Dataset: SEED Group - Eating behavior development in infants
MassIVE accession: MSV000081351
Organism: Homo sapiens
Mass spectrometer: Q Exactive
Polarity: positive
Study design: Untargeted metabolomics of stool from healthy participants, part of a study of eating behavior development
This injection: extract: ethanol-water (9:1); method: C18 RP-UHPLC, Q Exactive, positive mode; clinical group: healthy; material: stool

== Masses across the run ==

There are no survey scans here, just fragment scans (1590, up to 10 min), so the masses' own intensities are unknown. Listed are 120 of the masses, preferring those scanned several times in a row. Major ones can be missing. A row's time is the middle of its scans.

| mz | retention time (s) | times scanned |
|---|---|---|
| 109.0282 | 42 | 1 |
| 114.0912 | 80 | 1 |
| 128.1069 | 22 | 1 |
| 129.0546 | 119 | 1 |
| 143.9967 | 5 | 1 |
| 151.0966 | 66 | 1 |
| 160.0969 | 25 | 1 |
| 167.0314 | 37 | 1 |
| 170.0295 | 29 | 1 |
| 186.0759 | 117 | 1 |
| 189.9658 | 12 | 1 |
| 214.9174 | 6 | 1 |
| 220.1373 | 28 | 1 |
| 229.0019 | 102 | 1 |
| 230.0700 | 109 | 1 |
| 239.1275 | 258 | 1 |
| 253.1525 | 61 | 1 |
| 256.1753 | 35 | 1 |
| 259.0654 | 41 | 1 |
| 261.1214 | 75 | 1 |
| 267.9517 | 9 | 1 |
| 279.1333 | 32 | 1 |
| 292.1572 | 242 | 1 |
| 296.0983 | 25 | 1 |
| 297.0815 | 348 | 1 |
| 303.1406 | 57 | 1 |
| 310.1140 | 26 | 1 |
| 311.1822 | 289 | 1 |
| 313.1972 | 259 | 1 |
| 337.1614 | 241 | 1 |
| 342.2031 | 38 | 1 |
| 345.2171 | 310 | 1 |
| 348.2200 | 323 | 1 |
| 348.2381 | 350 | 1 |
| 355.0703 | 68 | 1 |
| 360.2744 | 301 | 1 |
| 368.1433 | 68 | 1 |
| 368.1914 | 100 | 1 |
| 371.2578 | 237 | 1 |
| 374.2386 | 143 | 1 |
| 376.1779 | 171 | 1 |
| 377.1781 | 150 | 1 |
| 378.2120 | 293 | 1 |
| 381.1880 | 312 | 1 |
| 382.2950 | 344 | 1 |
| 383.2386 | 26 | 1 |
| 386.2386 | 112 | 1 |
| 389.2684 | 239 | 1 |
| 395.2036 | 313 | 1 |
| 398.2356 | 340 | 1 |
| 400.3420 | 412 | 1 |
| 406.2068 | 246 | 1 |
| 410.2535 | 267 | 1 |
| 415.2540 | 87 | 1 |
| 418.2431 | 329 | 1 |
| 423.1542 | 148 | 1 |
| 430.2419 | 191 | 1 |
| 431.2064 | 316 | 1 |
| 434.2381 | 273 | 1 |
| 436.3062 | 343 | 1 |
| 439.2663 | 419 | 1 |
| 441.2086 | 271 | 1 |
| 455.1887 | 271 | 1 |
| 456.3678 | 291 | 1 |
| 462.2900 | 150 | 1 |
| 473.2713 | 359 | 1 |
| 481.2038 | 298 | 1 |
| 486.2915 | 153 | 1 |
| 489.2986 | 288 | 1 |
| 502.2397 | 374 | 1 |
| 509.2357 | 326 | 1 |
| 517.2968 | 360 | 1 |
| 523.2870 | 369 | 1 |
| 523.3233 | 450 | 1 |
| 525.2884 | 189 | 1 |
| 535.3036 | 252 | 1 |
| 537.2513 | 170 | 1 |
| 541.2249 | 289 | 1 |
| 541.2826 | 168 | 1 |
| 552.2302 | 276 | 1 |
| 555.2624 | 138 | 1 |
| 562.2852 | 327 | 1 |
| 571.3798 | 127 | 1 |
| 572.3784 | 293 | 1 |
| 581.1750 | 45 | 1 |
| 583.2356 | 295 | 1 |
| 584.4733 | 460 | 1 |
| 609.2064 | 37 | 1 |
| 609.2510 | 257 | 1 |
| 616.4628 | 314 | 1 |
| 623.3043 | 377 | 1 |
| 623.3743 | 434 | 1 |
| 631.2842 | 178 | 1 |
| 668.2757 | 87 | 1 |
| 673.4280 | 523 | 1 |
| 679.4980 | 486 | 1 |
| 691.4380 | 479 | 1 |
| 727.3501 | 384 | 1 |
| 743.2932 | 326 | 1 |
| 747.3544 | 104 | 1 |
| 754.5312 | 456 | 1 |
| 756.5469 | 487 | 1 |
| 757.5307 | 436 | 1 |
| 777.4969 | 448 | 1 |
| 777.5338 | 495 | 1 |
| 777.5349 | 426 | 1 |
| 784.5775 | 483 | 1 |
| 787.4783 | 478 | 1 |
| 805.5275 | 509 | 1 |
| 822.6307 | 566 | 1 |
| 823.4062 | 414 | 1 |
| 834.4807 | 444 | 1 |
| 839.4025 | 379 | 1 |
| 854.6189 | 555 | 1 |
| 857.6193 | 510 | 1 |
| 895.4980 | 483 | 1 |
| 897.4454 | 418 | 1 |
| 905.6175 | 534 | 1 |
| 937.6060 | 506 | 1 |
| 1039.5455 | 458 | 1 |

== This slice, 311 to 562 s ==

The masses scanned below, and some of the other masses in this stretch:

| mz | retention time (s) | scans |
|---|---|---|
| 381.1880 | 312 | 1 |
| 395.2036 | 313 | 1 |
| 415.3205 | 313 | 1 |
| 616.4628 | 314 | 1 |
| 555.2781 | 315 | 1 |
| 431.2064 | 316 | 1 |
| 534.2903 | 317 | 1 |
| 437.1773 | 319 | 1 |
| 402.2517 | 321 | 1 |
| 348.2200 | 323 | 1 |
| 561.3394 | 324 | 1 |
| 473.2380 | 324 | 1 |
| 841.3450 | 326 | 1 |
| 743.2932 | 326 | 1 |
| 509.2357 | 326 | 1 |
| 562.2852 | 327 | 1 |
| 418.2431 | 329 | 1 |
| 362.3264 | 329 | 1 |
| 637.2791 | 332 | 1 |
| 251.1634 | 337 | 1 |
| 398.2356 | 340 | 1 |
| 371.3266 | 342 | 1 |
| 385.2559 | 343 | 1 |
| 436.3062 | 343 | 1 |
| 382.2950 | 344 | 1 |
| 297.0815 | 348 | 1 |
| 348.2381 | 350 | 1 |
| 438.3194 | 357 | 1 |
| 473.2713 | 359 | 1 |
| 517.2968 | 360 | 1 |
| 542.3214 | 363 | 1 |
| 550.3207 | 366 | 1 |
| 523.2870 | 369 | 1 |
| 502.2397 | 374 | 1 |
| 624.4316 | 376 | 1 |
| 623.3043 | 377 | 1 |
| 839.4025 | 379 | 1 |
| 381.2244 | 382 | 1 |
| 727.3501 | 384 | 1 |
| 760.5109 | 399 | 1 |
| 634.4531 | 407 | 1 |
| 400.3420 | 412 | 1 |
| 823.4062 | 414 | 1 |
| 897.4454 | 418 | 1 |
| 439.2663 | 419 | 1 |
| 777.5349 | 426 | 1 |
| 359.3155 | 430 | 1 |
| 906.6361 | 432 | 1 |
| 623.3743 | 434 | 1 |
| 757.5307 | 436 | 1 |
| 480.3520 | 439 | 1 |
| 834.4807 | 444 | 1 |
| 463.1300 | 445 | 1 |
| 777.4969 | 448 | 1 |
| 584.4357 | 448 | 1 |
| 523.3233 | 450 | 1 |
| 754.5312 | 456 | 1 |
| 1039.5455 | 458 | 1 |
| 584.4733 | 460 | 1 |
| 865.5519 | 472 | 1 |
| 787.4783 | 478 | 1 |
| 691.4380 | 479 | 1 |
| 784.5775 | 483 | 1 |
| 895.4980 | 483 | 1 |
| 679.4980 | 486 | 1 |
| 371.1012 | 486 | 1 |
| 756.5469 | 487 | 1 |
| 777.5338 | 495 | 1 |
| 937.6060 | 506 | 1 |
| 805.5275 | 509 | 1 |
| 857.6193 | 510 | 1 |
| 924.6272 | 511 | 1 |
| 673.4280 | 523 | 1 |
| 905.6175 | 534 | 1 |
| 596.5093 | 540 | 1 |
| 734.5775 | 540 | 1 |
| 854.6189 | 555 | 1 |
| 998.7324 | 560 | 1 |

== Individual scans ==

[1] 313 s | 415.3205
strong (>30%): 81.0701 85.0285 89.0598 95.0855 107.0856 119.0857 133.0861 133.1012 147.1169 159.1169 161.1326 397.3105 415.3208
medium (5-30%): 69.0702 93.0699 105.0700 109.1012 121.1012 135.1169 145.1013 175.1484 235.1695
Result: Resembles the [M+H-H2O]+ spectrum of a known compound (CCOC(=O)CCC(C)C1CCC2C3CCC4CC(O)CCC4(C)C3CC(O)C12C, m/z 403.3207); the precursor differs by +C. That gives C27H43O3+. The link is tentative.
Fragment ions:
  69.0702 C5H9+
  81.0701 C6H9+
  93.0699 C7H9+
  95.0855 C7H11+
  105.0700 C8H9+
  107.0856 C8H11+
  109.1012 C8H13+
  119.0857 C9H11+
  121.1012 C9H13+
  135.1169 C10H15+
  145.1013 C11H13+
  147.1169 C11H15+
  159.1169 C12H15+
  161.1326 C12H17+
  175.1484 C13H19+
  235.1695 C15H23O2+
  397.3105 C27H41O2+
  415.3208 precursor

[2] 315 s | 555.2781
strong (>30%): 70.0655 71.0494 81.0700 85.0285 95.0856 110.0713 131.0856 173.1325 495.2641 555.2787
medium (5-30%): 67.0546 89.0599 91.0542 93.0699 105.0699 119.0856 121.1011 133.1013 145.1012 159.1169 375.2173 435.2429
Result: Low-mass fragments fit 173.1325 C13H17+, 159.1169 C12H15+, 145.1012 C11H13+, 131.0856 C10H11+, 121.1011 C9H13+, 119.0856 C9H11+, 110.0713 C5H8N3+, 105.0699 C8H9+, 95.0856 C7H11+, 93.0699 C7H9+, 91.0542 C7H7+, 89.0599 C4H9O2+, 85.0285 C4H5O2+, 81.0700 C6H9+, 71.0494 C4H7O+, 70.0655 C4H8N+, 67.0546 C5H7+. Commonly read as 110.0713 (histidine immonium), 91.0542 (benzyl or tropylium), 89.0599 (polyethylene glycol unit), though other structures fit. Formula: undetermined. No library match.

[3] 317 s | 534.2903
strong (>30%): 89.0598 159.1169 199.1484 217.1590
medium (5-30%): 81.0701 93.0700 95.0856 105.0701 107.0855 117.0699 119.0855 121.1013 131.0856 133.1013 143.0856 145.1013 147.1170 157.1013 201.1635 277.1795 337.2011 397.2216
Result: Likely formula C25H40O11 ([M+NH4]+, ion C25H44NO11+). (p = 0.98).
Fragment ions:
  81.0701 C6H9+
  89.0598 C4H9O2+
  93.0700 C7H9+
  95.0856 C7H11+
  105.0701 C8H9+
  107.0855 C8H11+
  117.0699 C9H9+
  119.0855 C9H11+
  121.1013 C9H13+
  131.0856 C10H11+
  143.0856 C11H11+
  145.1013 C11H13+
  147.1170 C11H15+
  157.1013 C12H13+
  159.1169 C12H15+
  199.1484 C15H19+
  201.1635 C15H21+
  217.1590 C15H21O+
  277.1795 C17H25O3+
  337.2011 C19H29O5+
  397.2216 C21H33O7+

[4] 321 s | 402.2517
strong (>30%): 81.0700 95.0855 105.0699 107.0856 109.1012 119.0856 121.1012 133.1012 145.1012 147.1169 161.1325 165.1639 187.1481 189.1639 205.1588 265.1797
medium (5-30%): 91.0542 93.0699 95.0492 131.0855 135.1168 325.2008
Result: Low-mass fragments fit 165.1639 C12H21+, 161.1325 C12H17+, 147.1169 C11H15+, 145.1012 C11H13+, 135.1168 C10H15+, 131.0855 C10H11+, 121.1012 C9H13+, 119.0856 C9H11+, 109.1012 C8H13+, 107.0856 C8H11+, 105.0699 C8H9+, 95.0855 C7H11+, 95.0492 C6H7O+, 93.0699 C7H9+, 91.0542 C7H7+, 81.0700 C6H9+. Commonly read as 91.0542 (benzyl or tropylium), though other structures fit. Formula: undetermined. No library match.

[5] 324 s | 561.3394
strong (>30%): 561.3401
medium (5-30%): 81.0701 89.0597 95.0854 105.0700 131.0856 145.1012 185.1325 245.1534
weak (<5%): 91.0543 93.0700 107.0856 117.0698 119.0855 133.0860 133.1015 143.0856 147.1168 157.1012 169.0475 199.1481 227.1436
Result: Likely formula C30H50O8 ([M+Na]+, ion C30H50NaO8+). (p = 0.93).
Fragment ions:
  81.0701 C6H9+
  91.0543 C7H7+
  93.0700 C7H9+
  95.0854 C7H11+
  105.0700 C8H9+
  107.0856 C8H11+
  117.0698 C9H9+
  119.0855 C9H11+
  131.0856 C10H11+
  143.0856 C11H11+
  145.1012 C11H13+
  147.1168 C11H15+
  157.1012 C12H13+
  169.0475 C6H10NaO4+
  185.1325 C14H17+
  199.1481 C15H19+
  227.1436 C16H19O+
  245.1534 C16H21O2+
  561.3401 precursor

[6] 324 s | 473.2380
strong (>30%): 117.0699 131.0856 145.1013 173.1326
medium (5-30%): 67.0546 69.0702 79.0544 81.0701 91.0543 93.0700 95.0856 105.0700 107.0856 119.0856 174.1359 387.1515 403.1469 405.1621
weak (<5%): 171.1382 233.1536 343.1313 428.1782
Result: Ion formula C23H37O10+; adduct and structure open. (p = 0.99).
Fragment ions:
  67.0546 C5H7+
  69.0702 C5H9+
  79.0544 C6H7+
  81.0701 C6H9+
  91.0543 C7H7+
  93.0700 C7H9+
  95.0856 C7H11+
  105.0700 C8H9+
  107.0856 C8H11+
  117.0699 C9H9+
  119.0856 C9H11+
  131.0856 C10H11+
  145.1013 C11H13+
  173.1326 C13H17+

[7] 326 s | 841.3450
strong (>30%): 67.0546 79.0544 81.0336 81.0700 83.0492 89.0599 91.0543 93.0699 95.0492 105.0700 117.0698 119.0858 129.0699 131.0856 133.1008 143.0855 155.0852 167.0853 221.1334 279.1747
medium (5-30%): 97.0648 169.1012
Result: Low-mass fragments fit 169.1012 C13H13+, 155.0852 C12H11+, 143.0855 C11H11+, 131.0856 C10H11+, 129.0699 C10H9+, 119.0858 C9H11+, 117.0698 C9H9+, 105.0700 C8H9+, 97.0648 C6H9O+, 95.0492 C6H7O+, 93.0699 C7H9+, 91.0543 C7H7+, 89.0599 C4H9O2+, 83.0492 C5H7O+, 81.0700 C6H9+, 81.0336 C5H5O+, 79.0544 C6H7+, 67.0546 C5H7+. Commonly read as 91.0543 (benzyl or tropylium), 89.0599 (polyethylene glycol unit), though other structures fit. Formula: undetermined. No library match.

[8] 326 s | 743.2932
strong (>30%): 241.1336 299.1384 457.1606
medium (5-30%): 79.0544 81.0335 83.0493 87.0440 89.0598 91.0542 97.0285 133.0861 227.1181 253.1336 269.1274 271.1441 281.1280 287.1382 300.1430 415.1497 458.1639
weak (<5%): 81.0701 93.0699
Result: Tentative composition C39H43N4O11+. (p = 0.77). Likely class: Tetrapyrroles and derivatives.
Fragment ions:
  79.0544 C6H7+
  81.0335 C5H5O+
  81.0701 C6H9+
  83.0493 C5H7O+
  87.0440 C4H7O2+
  91.0542 C7H7+
  93.0699 C7H9+
  97.0285 C5H5O2+
  227.1181 C14H15N2O+
  241.1336 C15H17N2O+
  253.1336 C16H17N2O+
  269.1274 C16H17N2O2+
  271.1441 C16H19N2O2+
  281.1280 C17H17N2O2+
  287.1382 C16H19N2O3+
  299.1384 C17H19N2O3+
  415.1497 C21H23N2O7+
  457.1606 C23H25N2O8+

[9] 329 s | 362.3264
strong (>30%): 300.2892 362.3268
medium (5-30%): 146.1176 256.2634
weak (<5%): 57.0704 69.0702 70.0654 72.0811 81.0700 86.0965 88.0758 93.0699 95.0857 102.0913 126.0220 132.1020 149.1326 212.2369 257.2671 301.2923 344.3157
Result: Ion formula C20H44NO4+; adduct and structure open. (p = 1.00). Likely class: Organonitrogen compounds.
Fragment ions:
  57.0704 C4H9+
  70.0654 C4H8N+
  81.0700 C6H9+
  88.0758 C4H10NO+
  102.0913 C5H12NO+
  132.1020 C6H14NO2+
  146.1176 C7H16NO2+
  256.2634 C16H34NO+
  300.2892 C18H38NO2+
  362.3268 precursor

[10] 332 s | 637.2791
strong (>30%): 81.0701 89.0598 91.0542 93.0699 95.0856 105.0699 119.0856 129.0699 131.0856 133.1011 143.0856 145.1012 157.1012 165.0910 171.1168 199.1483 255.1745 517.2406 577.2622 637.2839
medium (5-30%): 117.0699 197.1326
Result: Tentative composition C30H46NaO13+. (p = 0.56).
Fragment ions:
  81.0701 C6H9+
  89.0598 C4H9O2+
  91.0542 C7H7+
  93.0699 C7H9+
  95.0856 C7H11+
  105.0699 C8H9+
  117.0699 C9H9+
  119.0856 C9H11+
  129.0699 C10H9+
  131.0856 C10H11+
  143.0856 C11H11+
  145.1012 C11H13+
  157.1012 C12H13+
  165.0910 C10H13O2+
  171.1168 C13H15+
  197.1326 C15H17+
  199.1483 C15H19+
  255.1745 C18H23O+
  517.2406 C26H38NaO9+
  577.2622 C28H42NaO11+
  637.2839 precursor

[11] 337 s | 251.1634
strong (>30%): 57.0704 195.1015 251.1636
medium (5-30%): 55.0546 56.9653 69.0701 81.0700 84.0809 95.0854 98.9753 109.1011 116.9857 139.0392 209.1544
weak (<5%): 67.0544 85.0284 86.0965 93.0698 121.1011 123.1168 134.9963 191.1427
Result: Likely formula C15H22O3 ([M+H]+, ion C15H23O3+). (p = 0.95).
Fragment ions:
  55.0546 C4H7+
  57.0704 C4H9+
  67.0544 C5H7+
  69.0701 C5H9+
  81.0700 C6H9+
  85.0284 C4H5O2+
  93.0698 C7H9+
  95.0854 C7H11+
  109.1011 C8H13+
  121.1011 C9H13+
  123.1168 C9H15+
  139.0392 C7H7O3+
  191.1427 C13H19O+
  195.1015 C11H15O3+
  209.1544 C13H21O2+
  251.1636 precursor
Ranked candidates for C15H22O3 [M+H]+:
  15% 3,5-Di-Tert-Butyl-4-Hydroxybenzoic Acid, CC(C)(C)c1cc(C(=O)O)cc(C(C)(C)C)c1O
  85% other

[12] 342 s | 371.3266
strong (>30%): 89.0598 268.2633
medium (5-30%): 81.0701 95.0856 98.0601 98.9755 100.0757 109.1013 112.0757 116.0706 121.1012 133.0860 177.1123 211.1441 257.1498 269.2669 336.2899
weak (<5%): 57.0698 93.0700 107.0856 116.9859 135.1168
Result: Ion formula C21H43N2O3+; adduct and structure open. (p = 0.99).
Fragment ions:
  57.0698 C4H9+
  81.0701 C6H9+
  93.0700 C7H9+
  95.0856 C7H11+
  98.0601 C5H8NO+
  100.0757 C5H10NO+
  107.0856 C8H11+
  109.1013 C8H13+
  112.0757 C6H10NO+
  116.0706 C5H10NO2+
  121.1012 C9H13+
  135.1168 C10H15+
  268.2633 C17H34NO+
  336.2899 C21H38NO2+

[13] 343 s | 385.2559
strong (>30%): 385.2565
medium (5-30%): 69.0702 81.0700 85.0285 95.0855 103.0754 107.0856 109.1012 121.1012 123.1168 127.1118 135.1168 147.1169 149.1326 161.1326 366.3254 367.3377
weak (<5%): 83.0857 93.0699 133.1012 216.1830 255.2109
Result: Tentative composition C19H38NaO6+. This ion alone may not settle the call. (p = 0.72).
Fragment ions:
  69.0702 C5H9+
  81.0700 C6H9+
  83.0857 C6H11+
  85.0285 C4H5O2+
  93.0699 C7H9+
  95.0855 C7H11+
  103.0754 C5H11O2+
  107.0856 C8H11+
  109.1012 C8H13+
  121.1012 C9H13+
  123.1168 C9H15+
  127.1118 C8H15O+
  135.1168 C10H15+
  147.1169 C11H15+
  149.1326 C11H17+
  161.1326 C12H17+
  385.2565 precursor

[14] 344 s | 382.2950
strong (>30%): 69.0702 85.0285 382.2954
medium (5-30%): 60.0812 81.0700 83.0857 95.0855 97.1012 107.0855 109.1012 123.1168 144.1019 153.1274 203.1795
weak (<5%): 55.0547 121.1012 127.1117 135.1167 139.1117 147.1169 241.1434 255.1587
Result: Ion formula C22H40NO4+; adduct and structure open. (p = 1.00).
Fragment ions:
  55.0547 C4H7+
  60.0812 C3H10N+
  69.0702 C5H9+
  81.0700 C6H9+
  83.0857 C6H11+
  85.0285 C4H5O2+
  95.0855 C7H11+
  97.1012 C7H13+
  107.0855 C8H11+
  109.1012 C8H13+
  121.1012 C9H13+
  123.1168 C9H15+
  127.1117 C8H15O+
  135.1167 C10H15+
  139.1117 C9H15O+
  144.1019 C7H14NO2+
  147.1169 C11H15+
  153.1274 C10H17O+
  203.1795 C15H23+
  241.1434 C13H21O4+
  255.1587 C14H23O4+
  382.2954 precursor

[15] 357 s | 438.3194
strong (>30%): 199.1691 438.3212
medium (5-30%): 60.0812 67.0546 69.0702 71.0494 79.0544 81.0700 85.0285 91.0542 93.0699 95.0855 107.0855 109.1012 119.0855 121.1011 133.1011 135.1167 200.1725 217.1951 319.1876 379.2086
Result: Likely formula C25H40O5 ([M+NH4]+, ion C25H44NO5+). A better scan would help confirm this. (p = 0.75).
Fragment ions:
  67.0546 C5H7+
  69.0702 C5H9+
  71.0494 C4H7O+
  79.0544 C6H7+
  81.0700 C6H9+
  85.0285 C4H5O2+
  91.0542 C7H7+
  93.0699 C7H9+
  95.0855 C7H11+
  107.0855 C8H11+
  109.1012 C8H13+
  119.0855 C9H11+
  121.1011 C9H13+
  135.1167 C10H15+
  199.1691 C12H23O2+
  217.1951 C16H25+
  438.3212 precursor

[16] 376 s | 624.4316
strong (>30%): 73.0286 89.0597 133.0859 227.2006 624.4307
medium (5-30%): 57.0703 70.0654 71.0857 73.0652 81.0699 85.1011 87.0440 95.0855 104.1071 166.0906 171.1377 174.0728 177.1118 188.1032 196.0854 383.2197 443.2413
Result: Low-mass fragments fit 104.1071 C5H14NO+, 95.0855 C7H11+, 89.0597 C4H9O2+, 87.0440 C4H7O2+, 85.1011 C6H13+, 81.0699 C6H9+, 73.0652 C4H9O+, 73.0286 C3H5O2+, 71.0857 C5H11+, 70.0654 C4H8N+, 57.0703 C4H9+. Commonly read as 89.0597 (polyethylene glycol unit), though other structures fit. Formula: undetermined. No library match.

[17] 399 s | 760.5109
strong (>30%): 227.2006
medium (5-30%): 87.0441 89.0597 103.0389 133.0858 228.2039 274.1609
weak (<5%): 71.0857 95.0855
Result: Low-mass fragments fit 103.0389 C4H7O3+, 89.0597 C4H9O2+, 87.0441 C4H7O2+. Formula: undetermined. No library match.

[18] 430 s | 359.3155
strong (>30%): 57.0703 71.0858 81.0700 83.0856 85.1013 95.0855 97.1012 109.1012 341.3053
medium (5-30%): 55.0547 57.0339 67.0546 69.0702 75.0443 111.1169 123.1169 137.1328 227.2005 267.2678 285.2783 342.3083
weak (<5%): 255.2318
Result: Likely formula C21H42O4 ([M+H]+, ion C21H43O4+). (p = 0.99). Likely class: Glycerolipids.
Fragment ions:
  55.0547 C4H7+
  57.0339 C3H5O+
  57.0703 C4H9+
  67.0546 C5H7+
  69.0702 C5H9+
  71.0858 C5H11+
  75.0443 C3H7O2+
  81.0700 C6H9+
  83.0856 C6H11+
  85.1013 C6H13+
  95.0855 C7H11+
  97.1012 C7H13+
  109.1012 C8H13+
  111.1169 C8H15+
  123.1169 C9H15+
  137.1328 C10H17+
  227.2005 C14H27O2+
  255.2318 C16H31O2+
  267.2678 C18H35O+
  285.2783 C18H37O2+
  341.3053 C21H41O3+

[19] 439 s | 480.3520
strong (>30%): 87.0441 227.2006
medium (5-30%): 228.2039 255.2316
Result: Likely formula C24H46O8 ([M+NH4]+, ion C24H50NO8+). (p = 0.95). Likely class: Fatty Acyls.
Fragment ions:
  87.0441 C4H7O2+
  227.2006 C14H27O2+
  255.2316 C16H31O2+
Ranked candidates for C24H46O8 [M+NH4]+:
  44% CCCCCCCCCCCC(=O)OCCOCCOCCOCCOCCOC(C)=O
  15% CCCCCCCCCCCC(=O)OCCOCCOCCOCCOCCC(=O)OC
  3% CCCCCCCCCCCCCC(=O)OCCOCCOCCOCCOCC(=O)O (in silico)
  38% other

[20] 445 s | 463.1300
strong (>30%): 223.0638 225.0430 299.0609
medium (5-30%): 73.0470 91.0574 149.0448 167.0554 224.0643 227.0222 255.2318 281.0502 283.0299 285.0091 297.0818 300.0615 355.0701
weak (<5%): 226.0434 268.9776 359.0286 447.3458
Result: Likely siloxane background ion. (p = 0.99)

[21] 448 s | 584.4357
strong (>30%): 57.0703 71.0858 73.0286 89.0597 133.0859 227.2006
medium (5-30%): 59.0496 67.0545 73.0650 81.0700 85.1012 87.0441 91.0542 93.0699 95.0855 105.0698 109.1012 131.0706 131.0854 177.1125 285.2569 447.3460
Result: Likely formula C29H58O10 ([M+NH4]+, ion C29H62NO10+). (p = 0.99).
Fragment ions:
  57.0703 C4H9+
  59.0496 C3H7O+
  67.0545 C5H7+
  71.0858 C5H11+
  73.0286 C3H5O2+
  73.0650 C4H9O+
  81.0700 C6H9+
  85.1012 C6H13+
  87.0441 C4H7O2+
  89.0597 C4H9O2+
  91.0542 C7H7+
  93.0699 C7H9+
  95.0855 C7H11+
  105.0698 C8H9+
  109.1012 C8H13+
  131.0706 C6H11O3+
  131.0854 C10H11+
  177.1125 C8H17O4+
  227.2006 C14H27O2+
  285.2569 C21H33+
Ranked candidates for C29H58O10 [M+NH4]+:
  44% CCCCCCCCCCCC(=O)OCCOCCOCCOCCOCCOCCOCCOCCOC
  4% CCCCCCCCCCCC1OCC(COCCOCCOCCOCCOCCOCCOCCO)O1
  52% other

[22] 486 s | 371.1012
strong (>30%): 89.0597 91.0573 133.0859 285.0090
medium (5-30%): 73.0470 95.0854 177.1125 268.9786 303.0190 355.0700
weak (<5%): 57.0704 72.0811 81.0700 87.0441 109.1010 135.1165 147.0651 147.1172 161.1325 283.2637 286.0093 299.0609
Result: Low-mass fragments fit 95.0854 C7H11+, 89.0597 C4H9O2+. Commonly read as 89.0597 (polyethylene glycol unit), though other structures fit. Formula: undetermined. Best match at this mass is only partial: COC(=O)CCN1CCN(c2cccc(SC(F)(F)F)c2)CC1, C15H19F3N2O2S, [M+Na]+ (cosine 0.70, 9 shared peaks).

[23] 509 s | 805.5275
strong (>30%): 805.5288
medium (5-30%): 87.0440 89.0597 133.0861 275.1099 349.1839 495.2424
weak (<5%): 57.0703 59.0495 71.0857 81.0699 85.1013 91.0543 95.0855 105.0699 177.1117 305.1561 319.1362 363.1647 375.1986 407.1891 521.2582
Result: Likely formula C40H78O14 ([M+Na]+, ion C40H78NaO14+). (p = 0.94).
Fragment ions:
  57.0703 C4H9+
  59.0495 C3H7O+
  71.0857 C5H11+
  81.0699 C6H9+
  85.1013 C6H13+
  87.0440 C4H7O2+
  89.0597 C4H9O2+
  91.0543 C7H7+
  95.0855 C7H11+
  105.0699 C8H9+
  177.1117 C8H17O4+
  275.1099 C10H20NaO7+
  305.1561 C12H26NaO7+
  319.1362 C12H24NaO8+
  349.1839 C14H30NaO8+
  363.1647 C16H27O9+
  375.1986 C16H32NaO8+
  407.1891 C16H32NaO10+
  521.2582 C22H42NaO12+
  805.5288 precursor
Ranked candidates for C40H78O14 [M+Na]+:
  48% CCCCCCCCCCCCCCCCCC(=O)OCCOCCOCCOCCOCCOCCOCCOCCOCCOCCOCC(=O)O
  52% other

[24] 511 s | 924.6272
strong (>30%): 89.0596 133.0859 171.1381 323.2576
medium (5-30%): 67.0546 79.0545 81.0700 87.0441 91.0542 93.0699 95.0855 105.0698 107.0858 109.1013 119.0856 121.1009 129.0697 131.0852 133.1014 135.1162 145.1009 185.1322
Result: Low-mass fragments fit 171.1381 C10H19O2+, 145.1009 C11H13+, 135.1162 C10H15+, 131.0852 C10H11+, 129.0697 C10H9+, 121.1009 C9H13+, 119.0856 C9H11+, 109.1013 C8H13+, 107.0858 C8H11+, 105.0698 C8H9+, 95.0855 C7H11+, 93.0699 C7H9+, 91.0542 C7H7+, 89.0596 C4H9O2+, 87.0441 C4H7O2+, 81.0700 C6H9+, 79.0545 C6H7+, 67.0546 C5H7+. Commonly read as 91.0542 (benzyl or tropylium), 89.0596 (polyethylene glycol unit), though other structures fit. Formula: undetermined. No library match.

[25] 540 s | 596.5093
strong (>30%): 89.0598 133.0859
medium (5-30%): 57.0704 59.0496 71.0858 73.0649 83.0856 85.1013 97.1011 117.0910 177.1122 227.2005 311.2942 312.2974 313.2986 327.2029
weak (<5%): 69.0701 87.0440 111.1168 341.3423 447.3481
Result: Likely formula C32H66O8 ([M+NH4]+, ion C32H70NO8+). (p = 0.97). Likely class: Organooxygen compounds.
Fragment ions:
  57.0704 C4H9+
  59.0496 C3H7O+
  71.0858 C5H11+
  73.0649 C4H9O+
  83.0856 C6H11+
  85.1013 C6H13+
  97.1011 C7H13+
  111.1168 C8H15+
  117.0910 C6H13O2+
  227.2005 C14H27O2+
  311.2942 C20H39O2+
Ranked candidates for C32H66O8 [M+NH4]+:
  51% CCCCCCCCCCCCCCCCCCOCCOCCOCCOCCOCCOCCOCCO
  49% other

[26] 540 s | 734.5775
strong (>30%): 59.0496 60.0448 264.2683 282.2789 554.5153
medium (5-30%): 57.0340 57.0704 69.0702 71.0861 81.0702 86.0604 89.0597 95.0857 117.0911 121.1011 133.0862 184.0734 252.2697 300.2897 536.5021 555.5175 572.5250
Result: Likely formula C40H79NO10 ([M+H]+, ion C40H80NO10+). (p = 0.97).
Fragment ions:
  57.0340 C3H5O+
  57.0704 C4H9+
  59.0496 C3H7O+
  60.0448 C2H6NO+
  69.0702 C5H9+
  71.0861 C5H11+
  81.0702 C6H9+
  86.0604 C4H8NO+
  95.0857 C7H11+
  117.0911 C6H13O2+
  121.1011 C9H13+
  264.2683 C18H34N+
  282.2789 C18H36NO+
  300.2897 C18H38NO2+
  536.5021 C34H66NO3+
  554.5153 C34H68NO4+
  572.5250 C34H70NO5+

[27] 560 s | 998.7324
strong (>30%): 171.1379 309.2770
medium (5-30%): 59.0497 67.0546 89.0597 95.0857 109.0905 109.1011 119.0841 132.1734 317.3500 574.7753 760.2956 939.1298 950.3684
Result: Low-mass fragments fit 171.1379 C10H19O2+, 109.1011 C8H13+, 95.0857 C7H11+, 89.0597 C4H9O2+, 67.0546 C5H7+, 59.0497 C3H7O+. Formula: undetermined. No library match.

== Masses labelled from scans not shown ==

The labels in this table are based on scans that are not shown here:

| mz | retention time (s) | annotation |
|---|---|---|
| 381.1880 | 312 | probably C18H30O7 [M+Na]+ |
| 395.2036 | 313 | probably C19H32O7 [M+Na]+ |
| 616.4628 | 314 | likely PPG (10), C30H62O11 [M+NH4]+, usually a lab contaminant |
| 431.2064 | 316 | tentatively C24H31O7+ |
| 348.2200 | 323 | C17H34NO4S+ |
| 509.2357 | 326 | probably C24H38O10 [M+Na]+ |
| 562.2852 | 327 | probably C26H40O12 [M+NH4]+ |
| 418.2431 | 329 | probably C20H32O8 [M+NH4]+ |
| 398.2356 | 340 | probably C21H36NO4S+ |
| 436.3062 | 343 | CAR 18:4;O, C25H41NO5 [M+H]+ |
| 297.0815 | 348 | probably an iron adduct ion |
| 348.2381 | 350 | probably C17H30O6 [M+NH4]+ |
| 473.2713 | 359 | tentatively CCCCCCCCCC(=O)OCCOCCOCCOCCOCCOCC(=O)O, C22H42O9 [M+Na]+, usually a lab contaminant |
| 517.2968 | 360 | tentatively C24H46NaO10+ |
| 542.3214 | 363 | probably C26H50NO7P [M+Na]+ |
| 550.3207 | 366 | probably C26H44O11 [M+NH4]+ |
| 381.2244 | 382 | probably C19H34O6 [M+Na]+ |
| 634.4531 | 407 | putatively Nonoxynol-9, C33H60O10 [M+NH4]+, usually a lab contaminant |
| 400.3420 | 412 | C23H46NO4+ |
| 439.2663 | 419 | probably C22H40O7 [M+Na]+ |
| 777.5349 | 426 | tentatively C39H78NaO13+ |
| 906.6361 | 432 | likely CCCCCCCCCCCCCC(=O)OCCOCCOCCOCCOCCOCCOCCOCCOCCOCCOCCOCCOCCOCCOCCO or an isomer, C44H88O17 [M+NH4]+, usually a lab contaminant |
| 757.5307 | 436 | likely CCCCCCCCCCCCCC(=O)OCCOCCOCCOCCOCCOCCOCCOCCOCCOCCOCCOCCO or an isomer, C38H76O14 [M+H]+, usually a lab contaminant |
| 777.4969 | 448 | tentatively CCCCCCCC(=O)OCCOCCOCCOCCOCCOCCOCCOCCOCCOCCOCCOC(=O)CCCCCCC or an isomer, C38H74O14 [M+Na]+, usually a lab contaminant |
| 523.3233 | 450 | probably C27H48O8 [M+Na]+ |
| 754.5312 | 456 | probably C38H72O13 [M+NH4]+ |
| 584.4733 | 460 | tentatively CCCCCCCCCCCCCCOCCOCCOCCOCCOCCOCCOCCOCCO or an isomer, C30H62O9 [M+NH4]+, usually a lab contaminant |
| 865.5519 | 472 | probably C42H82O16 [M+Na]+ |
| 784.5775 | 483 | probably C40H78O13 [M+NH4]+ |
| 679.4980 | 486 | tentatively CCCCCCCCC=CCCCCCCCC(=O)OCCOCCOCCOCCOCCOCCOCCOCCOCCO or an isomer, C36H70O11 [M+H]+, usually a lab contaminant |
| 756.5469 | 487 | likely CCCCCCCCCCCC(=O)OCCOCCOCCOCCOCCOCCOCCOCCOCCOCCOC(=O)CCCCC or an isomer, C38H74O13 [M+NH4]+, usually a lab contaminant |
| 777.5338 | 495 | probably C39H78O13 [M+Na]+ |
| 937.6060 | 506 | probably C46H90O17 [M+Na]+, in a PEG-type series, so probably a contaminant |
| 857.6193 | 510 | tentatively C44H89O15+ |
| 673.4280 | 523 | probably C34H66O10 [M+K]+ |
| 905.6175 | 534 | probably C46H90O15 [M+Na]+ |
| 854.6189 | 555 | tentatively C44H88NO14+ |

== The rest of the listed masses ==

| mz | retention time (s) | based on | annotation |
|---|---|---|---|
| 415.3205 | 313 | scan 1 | C27H43O3+ |
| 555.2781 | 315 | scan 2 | unlabelled |
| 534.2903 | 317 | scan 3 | probably C25H40O11 [M+NH4]+ |
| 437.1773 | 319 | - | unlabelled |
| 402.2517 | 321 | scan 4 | unlabelled |
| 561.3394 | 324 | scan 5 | probably C30H50O8 [M+Na]+ |
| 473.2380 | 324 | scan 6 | C23H37O10+ |
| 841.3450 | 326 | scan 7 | unlabelled |
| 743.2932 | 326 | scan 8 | tentatively C39H43N4O11+ |
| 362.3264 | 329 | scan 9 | C20H44NO4+ |
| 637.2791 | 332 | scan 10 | tentatively C30H46NaO13+ |
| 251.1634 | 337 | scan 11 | probably C15H22O3 [M+H]+ |
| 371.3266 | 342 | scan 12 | C21H43N2O3+ |
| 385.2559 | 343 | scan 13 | tentatively C19H38NaO6+ |
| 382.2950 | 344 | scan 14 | C22H40NO4+ |
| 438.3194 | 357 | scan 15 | probably C25H40O5 [M+NH4]+ |
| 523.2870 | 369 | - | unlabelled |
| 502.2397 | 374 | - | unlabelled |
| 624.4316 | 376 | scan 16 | unlabelled |
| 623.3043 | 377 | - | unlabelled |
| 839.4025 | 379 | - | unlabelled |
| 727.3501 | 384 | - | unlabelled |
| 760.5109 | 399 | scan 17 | unlabelled |
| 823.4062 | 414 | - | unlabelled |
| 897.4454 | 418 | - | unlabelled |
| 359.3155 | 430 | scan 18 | probably C21H42O4 [M+H]+ |
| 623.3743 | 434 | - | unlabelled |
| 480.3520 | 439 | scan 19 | probably C24H46O8 [M+NH4]+ |
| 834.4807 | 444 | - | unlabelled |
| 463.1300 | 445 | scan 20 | probably a siloxane background ion |
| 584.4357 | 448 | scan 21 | probably C29H58O10 [M+NH4]+ |
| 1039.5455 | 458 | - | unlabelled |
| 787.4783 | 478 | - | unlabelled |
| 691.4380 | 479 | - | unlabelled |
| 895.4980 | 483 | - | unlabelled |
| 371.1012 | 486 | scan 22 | unlabelled |
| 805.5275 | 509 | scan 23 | probably C40H78O14 [M+Na]+, in a PEG-type series, so probably a contaminant |
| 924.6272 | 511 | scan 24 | unlabelled |
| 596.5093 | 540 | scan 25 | probably C32H66O8 [M+NH4]+, in a PEG-type series, so probably a contaminant |
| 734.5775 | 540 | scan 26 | probably C40H79NO10 [M+H]+ |
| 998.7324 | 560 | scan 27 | unlabelled |